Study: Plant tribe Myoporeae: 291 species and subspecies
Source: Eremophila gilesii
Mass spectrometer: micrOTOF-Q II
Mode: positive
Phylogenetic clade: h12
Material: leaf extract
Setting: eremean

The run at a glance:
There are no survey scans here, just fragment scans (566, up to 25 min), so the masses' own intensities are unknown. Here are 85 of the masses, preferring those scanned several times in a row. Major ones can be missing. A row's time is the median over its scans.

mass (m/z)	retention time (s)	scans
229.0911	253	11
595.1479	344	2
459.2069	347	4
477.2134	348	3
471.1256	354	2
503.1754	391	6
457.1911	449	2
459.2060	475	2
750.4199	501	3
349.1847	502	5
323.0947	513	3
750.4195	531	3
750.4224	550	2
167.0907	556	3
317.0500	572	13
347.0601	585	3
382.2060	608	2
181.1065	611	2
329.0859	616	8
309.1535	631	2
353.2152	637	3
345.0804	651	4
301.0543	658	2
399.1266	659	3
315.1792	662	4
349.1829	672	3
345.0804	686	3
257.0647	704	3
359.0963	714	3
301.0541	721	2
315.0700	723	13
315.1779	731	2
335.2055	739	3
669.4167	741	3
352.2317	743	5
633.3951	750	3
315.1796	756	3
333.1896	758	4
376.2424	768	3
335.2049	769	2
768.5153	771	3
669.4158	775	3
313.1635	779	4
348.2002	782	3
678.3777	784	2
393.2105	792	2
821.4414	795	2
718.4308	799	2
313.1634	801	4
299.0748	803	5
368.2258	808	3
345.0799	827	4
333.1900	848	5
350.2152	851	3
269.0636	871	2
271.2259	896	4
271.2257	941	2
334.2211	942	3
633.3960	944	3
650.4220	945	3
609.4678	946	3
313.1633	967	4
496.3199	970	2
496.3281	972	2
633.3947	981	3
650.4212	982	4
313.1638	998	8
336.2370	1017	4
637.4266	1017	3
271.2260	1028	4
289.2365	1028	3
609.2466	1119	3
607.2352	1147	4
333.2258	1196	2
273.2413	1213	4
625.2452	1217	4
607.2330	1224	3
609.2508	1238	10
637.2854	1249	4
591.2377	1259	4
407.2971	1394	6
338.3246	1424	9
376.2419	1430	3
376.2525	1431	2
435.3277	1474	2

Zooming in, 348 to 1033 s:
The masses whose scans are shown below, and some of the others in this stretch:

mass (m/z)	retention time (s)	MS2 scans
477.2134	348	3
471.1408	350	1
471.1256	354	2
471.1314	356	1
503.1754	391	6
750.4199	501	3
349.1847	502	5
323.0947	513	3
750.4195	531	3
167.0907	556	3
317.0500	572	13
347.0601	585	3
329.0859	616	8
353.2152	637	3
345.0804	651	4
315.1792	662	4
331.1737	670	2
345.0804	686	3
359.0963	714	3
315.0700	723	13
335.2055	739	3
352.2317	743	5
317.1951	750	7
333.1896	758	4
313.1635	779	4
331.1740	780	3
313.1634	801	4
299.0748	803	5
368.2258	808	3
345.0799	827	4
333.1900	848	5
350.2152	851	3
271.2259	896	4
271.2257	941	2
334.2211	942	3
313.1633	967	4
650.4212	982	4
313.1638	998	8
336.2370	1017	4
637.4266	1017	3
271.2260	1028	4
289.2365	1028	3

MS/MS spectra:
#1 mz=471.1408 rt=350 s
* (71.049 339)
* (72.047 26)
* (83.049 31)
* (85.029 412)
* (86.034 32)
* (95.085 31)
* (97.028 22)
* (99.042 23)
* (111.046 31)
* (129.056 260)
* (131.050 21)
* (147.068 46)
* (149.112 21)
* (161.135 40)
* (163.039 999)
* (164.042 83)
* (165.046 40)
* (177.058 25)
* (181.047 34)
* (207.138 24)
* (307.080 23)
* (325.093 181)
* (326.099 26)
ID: Likely metal adduct ion.

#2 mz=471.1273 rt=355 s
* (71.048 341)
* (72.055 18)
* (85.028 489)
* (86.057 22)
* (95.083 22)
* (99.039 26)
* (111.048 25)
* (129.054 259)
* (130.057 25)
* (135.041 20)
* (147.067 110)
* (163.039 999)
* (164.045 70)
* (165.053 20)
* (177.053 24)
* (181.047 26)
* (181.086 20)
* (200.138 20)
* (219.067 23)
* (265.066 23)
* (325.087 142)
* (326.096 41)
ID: Likely metal adduct ion.

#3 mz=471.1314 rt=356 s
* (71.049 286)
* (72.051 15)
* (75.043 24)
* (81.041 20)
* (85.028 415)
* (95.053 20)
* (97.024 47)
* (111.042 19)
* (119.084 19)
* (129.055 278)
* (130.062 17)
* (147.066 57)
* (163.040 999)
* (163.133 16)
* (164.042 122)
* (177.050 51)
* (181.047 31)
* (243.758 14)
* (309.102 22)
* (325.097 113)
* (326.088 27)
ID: Likely metal adduct ion.

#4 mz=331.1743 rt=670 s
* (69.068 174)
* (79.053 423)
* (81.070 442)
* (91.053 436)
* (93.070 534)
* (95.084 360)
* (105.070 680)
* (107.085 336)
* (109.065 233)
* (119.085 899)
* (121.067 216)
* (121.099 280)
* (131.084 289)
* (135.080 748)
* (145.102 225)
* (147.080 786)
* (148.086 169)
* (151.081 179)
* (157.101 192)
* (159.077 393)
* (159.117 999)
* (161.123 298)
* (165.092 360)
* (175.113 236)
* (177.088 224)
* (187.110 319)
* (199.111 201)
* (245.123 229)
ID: Tentative composition C16H27O7+. This spectrum alone may not be enough to confirm it.
Peak assignments:
79.053 C6H7+
81.070 C6H9+
91.053 C7H7+
93.070 C7H9+
95.084 C7H11+
105.070 C8H9+
107.085 C8H11+
109.065 C7H9O+
119.085 C9H11+
131.084 C10H11+
135.080 C9H11O+
145.102 C11H13+
147.080 C10H11O+
157.101 C12H13+
159.117 C12H15+
165.092 C10H13O2+
175.113 C12H15O+
187.110 C13H15O+
199.111 C14H15O+

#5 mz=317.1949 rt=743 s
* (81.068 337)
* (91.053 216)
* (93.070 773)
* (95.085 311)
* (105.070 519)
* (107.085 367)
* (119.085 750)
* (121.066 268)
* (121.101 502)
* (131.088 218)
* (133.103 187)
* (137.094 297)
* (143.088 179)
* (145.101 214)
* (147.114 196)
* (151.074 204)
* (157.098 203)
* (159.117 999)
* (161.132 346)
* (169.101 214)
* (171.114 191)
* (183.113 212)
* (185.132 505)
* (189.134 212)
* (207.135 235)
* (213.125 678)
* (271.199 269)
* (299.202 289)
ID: C16H29O6+; most likely C16H28O6 as [M+H]+. No structure assigned. This scan alone may not settle the call.
Peak assignments:
81.068 C6H9+
91.053 C7H7+
93.070 C7H9+
95.085 C7H11+
105.070 C8H9+
107.085 C8H11+
119.085 C9H11+
121.066 C8H9O+
137.094 C9H13O+
145.101 C11H13+
151.074 C9H11O2+
159.117 C12H15+
161.132 C12H17+
169.101 C13H13+
185.132 C14H17+

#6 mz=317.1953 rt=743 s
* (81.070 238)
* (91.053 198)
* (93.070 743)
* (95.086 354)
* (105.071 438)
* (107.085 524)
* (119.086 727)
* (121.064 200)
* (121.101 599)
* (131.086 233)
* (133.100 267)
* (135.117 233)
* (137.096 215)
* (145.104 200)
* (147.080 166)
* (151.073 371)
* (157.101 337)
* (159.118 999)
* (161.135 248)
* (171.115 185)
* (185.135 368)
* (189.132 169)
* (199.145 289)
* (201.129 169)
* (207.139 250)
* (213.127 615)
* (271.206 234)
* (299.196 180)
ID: C16H29O6+; most likely C16H28O6 as [M+H]+. No structure assigned. This scan alone may not settle the call.
Peak assignments:
81.070 C6H9+
91.053 C7H7+
93.070 C7H9+
95.086 C7H11+
105.071 C8H9+
107.085 C8H11+
119.086 C9H11+
121.064 C8H9O+
131.086 C10H11+
133.100 C10H13+
135.117 C10H15+
137.096 C9H13O+
147.080 C10H11O+
157.101 C12H13+
159.118 C12H15+
171.115 C13H15+
201.129 C14H17O+
207.139 C13H19O2+
213.127 C15H17O+

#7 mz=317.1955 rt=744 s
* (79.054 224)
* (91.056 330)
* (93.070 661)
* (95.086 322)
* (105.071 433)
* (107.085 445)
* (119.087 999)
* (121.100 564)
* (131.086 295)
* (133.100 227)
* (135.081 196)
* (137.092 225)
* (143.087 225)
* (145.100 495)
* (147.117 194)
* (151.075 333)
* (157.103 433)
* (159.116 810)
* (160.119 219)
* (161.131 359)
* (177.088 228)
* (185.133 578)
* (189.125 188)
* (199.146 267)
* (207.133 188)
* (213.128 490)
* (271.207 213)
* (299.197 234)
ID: C16H29O6+; most likely C16H28O6 as [M+H]+. No structure assigned. This scan alone may not settle the call.
Peak assignments:
79.054 C6H7+
91.056 C7H7+
93.070 C7H9+
95.086 C7H11+
105.071 C8H9+
107.085 C8H11+
119.087 C9H11+
131.086 C10H11+
133.100 C10H13+
135.081 C9H11O+
143.087 C11H11+
145.100 C11H13+
147.117 C11H15+
151.075 C9H11O2+
157.103 C12H13+
159.116 C12H15+
161.131 C12H17+
185.133 C14H17+
189.125 C13H17O+
199.146 C15H19+
213.128 C15H17O+

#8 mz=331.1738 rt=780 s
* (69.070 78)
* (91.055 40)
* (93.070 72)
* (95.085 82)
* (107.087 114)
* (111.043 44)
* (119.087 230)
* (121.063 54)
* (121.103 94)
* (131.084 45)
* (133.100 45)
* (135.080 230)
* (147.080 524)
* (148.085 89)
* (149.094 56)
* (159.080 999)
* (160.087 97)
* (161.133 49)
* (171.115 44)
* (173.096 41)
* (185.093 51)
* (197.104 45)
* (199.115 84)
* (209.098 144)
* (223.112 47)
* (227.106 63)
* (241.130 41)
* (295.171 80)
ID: Tentative composition C16H27O7+. This spectrum alone may not be enough to confirm it.
Peak assignments:
69.070 C5H9+
93.070 C7H9+
95.085 C7H11+
107.087 C8H11+
111.043 C6H7O2+
119.087 C9H11+
121.063 C8H9O+
131.084 C10H11+
133.100 C10H13+
135.080 C9H11O+
147.080 C10H11O+
159.080 C11H11O+
161.133 C12H17+
171.115 C13H15+
173.096 C12H13O+
197.104 C7H17O6+
227.106 C15H15O2+
241.130 C9H21O7+

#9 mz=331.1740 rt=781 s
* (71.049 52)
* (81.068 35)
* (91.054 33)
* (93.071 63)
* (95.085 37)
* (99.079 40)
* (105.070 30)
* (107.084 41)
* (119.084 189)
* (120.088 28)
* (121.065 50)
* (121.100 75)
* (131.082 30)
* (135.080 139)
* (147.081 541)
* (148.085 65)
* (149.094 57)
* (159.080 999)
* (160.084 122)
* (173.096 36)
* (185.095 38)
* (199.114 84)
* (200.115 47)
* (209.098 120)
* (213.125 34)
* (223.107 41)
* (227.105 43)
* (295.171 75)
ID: Tentative composition C16H27O7+. This spectrum alone may not be enough to confirm it.
Peak assignments:
71.049 C4H7O+
93.071 C7H9+
99.079 C6H11O+
107.084 C8H11+
119.084 C9H11+
121.065 C8H9O+
135.080 C9H11O+
147.081 C10H11O+
159.080 C11H11O+
227.105 C15H15O2+

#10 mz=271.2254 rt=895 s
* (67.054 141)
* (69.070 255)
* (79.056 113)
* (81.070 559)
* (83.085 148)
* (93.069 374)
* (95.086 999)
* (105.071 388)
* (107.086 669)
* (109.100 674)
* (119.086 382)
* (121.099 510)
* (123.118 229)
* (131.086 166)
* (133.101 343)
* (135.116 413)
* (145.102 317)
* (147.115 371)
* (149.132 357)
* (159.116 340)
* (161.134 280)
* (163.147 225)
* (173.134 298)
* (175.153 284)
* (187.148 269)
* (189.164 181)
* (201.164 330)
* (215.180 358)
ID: Tentative composition C16H31O3+.
Peak assignments:
67.054 C5H7+
69.070 C5H9+
79.056 C6H7+
81.070 C6H9+
83.085 C6H11+
93.069 C7H9+
95.086 C7H11+
105.071 C8H9+
107.086 C8H11+
109.100 C8H13+
119.086 C9H11+
123.118 C9H15+
131.086 C10H11+
133.101 C10H13+
135.116 C10H15+
145.102 C11H13+
147.115 C11H15+
149.132 C11H17+
173.134 C13H17+
187.148 C14H19+
189.164 C14H21+
201.164 C15H21+

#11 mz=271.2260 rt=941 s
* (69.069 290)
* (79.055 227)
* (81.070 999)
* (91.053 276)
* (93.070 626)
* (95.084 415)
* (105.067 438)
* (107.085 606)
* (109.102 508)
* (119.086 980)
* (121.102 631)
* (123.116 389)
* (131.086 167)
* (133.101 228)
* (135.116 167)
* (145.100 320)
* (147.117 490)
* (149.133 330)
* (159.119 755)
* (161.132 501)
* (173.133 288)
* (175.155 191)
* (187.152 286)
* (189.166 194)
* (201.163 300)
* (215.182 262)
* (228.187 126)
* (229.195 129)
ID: Tentative composition C16H31O3+.
Peak assignments:
69.069 C5H9+
79.055 C6H7+
81.070 C6H9+
91.053 C7H7+
93.070 C7H9+
95.084 C7H11+
107.085 C8H11+
109.102 C8H13+
119.086 C9H11+
123.116 C9H15+
131.086 C10H11+
133.101 C10H13+
135.116 C10H15+
145.100 C11H13+
147.117 C11H15+
149.133 C11H17+
173.133 C13H17+
189.166 C14H21+
201.163 C15H21+

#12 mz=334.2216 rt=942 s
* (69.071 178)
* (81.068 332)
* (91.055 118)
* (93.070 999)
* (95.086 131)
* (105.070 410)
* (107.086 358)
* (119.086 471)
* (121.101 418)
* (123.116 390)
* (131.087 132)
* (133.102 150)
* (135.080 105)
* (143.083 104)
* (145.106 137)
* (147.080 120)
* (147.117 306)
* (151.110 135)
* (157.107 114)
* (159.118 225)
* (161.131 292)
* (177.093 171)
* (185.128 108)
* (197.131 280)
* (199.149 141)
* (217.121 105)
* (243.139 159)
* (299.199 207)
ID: Tentative composition C16H32NO6+. This ion alone may not settle the call.
Peak assignments:
69.071 C5H9+
81.068 C6H9+
91.055 C7H7+
93.070 C7H9+
95.086 C7H11+
105.070 C8H9+
107.086 C8H11+
119.086 C9H11+
123.116 C9H15+
133.102 C10H13+
135.080 C9H11O+
147.080 C10H11O+
147.117 C11H15+
151.110 C10H15O+
159.118 C12H15+
161.131 C12H17+
177.093 C11H13O2+
199.149 C15H19+
217.121 C14H17O2+

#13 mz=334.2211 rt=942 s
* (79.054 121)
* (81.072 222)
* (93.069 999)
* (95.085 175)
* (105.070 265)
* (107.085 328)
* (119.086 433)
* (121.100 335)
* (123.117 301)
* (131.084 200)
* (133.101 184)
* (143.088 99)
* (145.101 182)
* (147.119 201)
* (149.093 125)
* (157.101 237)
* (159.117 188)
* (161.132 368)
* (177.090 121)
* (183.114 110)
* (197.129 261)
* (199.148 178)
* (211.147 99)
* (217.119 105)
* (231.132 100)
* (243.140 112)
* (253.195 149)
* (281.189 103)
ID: Tentative composition C16H32NO6+. This ion alone may not settle the call.
Peak assignments:
79.054 C6H7+
81.072 C6H9+
93.069 C7H9+
95.085 C7H11+
105.070 C8H9+
107.085 C8H11+
119.086 C9H11+
123.117 C9H15+
131.084 C10H11+
133.101 C10H13+
145.101 C11H13+
157.101 C12H13+
159.117 C12H15+
161.132 C12H17+
177.090 C11H13O2+
199.148 C15H19+

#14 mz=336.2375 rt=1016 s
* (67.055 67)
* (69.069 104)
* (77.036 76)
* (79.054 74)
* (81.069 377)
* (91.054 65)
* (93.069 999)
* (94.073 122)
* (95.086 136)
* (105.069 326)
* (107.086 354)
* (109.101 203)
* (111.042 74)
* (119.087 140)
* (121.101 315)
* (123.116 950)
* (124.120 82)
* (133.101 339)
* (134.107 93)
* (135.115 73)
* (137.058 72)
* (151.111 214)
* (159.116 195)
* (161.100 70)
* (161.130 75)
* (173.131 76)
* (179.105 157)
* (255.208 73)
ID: Tentative composition C16H34NO6+. This spectrum alone may not be enough to confirm it.
Peak assignments:
67.055 C5H7+
69.069 C5H9+
79.054 C6H7+
81.069 C6H9+
91.054 C7H7+
93.069 C7H9+
95.086 C7H11+
105.069 C8H9+
107.086 C8H11+
109.101 C8H13+
119.087 C9H11+
123.116 C9H15+
133.101 C10H13+
135.115 C10H15+
151.111 C10H15O+
159.116 C12H15+
173.131 C13H17+
179.105 C11H15O2+

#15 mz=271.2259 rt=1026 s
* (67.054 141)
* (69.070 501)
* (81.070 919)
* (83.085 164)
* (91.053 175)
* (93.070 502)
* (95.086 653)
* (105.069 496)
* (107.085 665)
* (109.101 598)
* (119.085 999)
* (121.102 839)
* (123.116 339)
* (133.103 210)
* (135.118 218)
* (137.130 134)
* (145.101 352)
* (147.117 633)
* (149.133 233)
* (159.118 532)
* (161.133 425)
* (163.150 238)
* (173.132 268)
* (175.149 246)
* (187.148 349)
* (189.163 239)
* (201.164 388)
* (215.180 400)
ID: Tentative composition C16H31O3+.
Peak assignments:
67.054 C5H7+
69.070 C5H9+
81.070 C6H9+
83.085 C6H11+
91.053 C7H7+
93.070 C7H9+
95.086 C7H11+
105.069 C8H9+
107.085 C8H11+
109.101 C8H13+
119.085 C9H11+
123.116 C9H15+
135.118 C10H15+
145.101 C11H13+
147.117 C11H15+
149.133 C11H17+
173.132 C13H17+
175.149 C13H19+
187.148 C14H19+
189.163 C14H21+
201.164 C15H21+

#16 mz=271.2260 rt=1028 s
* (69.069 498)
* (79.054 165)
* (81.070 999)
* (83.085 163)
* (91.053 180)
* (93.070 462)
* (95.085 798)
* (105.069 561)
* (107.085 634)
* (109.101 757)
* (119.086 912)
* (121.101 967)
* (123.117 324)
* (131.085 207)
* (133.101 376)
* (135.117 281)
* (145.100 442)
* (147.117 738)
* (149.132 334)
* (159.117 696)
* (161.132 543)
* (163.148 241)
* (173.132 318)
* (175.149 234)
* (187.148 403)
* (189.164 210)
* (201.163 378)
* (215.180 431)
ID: Tentative composition C16H31O3+.
Peak assignments:
69.069 C5H9+
79.054 C6H7+
81.070 C6H9+
83.085 C6H11+
91.053 C7H7+
93.070 C7H9+
95.085 C7H11+
105.069 C8H9+
107.085 C8H11+
109.101 C8H13+
119.086 C9H11+
123.117 C9H15+
131.085 C10H11+
133.101 C10H13+
135.117 C10H15+
145.100 C11H13+
147.117 C11H15+
149.132 C11H17+
173.132 C13H17+
175.149 C13H19+
187.148 C14H19+
189.164 C14H21+
201.163 C15H21+

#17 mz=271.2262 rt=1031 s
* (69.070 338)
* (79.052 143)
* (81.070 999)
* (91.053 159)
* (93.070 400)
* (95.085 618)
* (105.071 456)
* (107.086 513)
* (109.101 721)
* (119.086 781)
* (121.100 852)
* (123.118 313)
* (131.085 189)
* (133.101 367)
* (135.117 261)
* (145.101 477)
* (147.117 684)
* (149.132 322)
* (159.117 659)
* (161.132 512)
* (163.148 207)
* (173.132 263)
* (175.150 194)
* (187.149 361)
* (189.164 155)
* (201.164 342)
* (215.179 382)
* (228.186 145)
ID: Tentative composition C16H31O3+.
Peak assignments:
69.070 C5H9+
79.052 C6H7+
81.070 C6H9+
91.053 C7H7+
93.070 C7H9+
95.085 C7H11+
105.071 C8H9+
107.086 C8H11+
109.101 C8H13+
119.086 C9H11+
123.118 C9H15+
131.085 C10H11+
133.101 C10H13+
135.117 C10H15+
145.101 C11H13+
147.117 C11H15+
149.132 C11H17+
173.132 C13H17+
175.150 C13H19+
187.149 C14H19+
189.164 C14H21+
201.164 C15H21+

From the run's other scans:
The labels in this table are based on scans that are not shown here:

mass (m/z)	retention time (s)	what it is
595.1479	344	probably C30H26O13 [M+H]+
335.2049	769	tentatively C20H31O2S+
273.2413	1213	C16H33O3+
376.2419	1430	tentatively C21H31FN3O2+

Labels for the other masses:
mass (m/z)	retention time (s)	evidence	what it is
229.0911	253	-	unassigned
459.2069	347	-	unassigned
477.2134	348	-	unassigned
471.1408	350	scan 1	probably a metal adduct ion
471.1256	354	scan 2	probably a metal adduct ion
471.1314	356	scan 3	probably a metal adduct ion
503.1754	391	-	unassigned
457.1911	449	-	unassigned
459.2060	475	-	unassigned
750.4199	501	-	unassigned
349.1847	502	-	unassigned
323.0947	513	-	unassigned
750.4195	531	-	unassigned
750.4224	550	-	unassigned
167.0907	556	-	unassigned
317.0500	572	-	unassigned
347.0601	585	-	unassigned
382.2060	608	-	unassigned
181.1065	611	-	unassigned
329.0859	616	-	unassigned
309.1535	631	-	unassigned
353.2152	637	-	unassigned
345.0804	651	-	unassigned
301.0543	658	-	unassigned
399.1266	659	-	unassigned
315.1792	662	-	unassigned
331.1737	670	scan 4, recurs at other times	tentatively C16H27O7+ (perhaps background, or a peak's tail)
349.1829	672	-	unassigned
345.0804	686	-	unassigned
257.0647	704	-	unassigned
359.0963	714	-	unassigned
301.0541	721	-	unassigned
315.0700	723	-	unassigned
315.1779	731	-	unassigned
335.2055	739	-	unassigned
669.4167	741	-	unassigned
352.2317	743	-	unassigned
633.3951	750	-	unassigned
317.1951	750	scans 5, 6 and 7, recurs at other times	probably C16H28O6 [M+H]+ (perhaps background, or a peak's tail)
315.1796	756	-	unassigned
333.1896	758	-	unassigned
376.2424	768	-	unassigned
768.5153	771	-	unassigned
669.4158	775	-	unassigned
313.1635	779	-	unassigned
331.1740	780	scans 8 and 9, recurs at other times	tentatively C16H27O7+ (perhaps background, or a peak's tail)
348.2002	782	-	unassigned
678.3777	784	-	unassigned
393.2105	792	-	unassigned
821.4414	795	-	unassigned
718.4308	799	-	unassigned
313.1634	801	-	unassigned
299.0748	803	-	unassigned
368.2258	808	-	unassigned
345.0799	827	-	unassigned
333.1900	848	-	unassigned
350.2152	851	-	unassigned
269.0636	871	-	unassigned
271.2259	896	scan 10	tentatively C16H31O3+
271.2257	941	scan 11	tentatively C16H31O3+
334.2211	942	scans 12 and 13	tentatively C16H32NO6+
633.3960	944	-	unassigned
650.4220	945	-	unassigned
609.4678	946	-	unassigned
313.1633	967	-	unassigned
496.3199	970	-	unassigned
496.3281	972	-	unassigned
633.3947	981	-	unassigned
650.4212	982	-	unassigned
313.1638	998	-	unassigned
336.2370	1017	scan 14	tentatively C16H34NO6+
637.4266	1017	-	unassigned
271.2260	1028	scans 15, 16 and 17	tentatively C16H31O3+
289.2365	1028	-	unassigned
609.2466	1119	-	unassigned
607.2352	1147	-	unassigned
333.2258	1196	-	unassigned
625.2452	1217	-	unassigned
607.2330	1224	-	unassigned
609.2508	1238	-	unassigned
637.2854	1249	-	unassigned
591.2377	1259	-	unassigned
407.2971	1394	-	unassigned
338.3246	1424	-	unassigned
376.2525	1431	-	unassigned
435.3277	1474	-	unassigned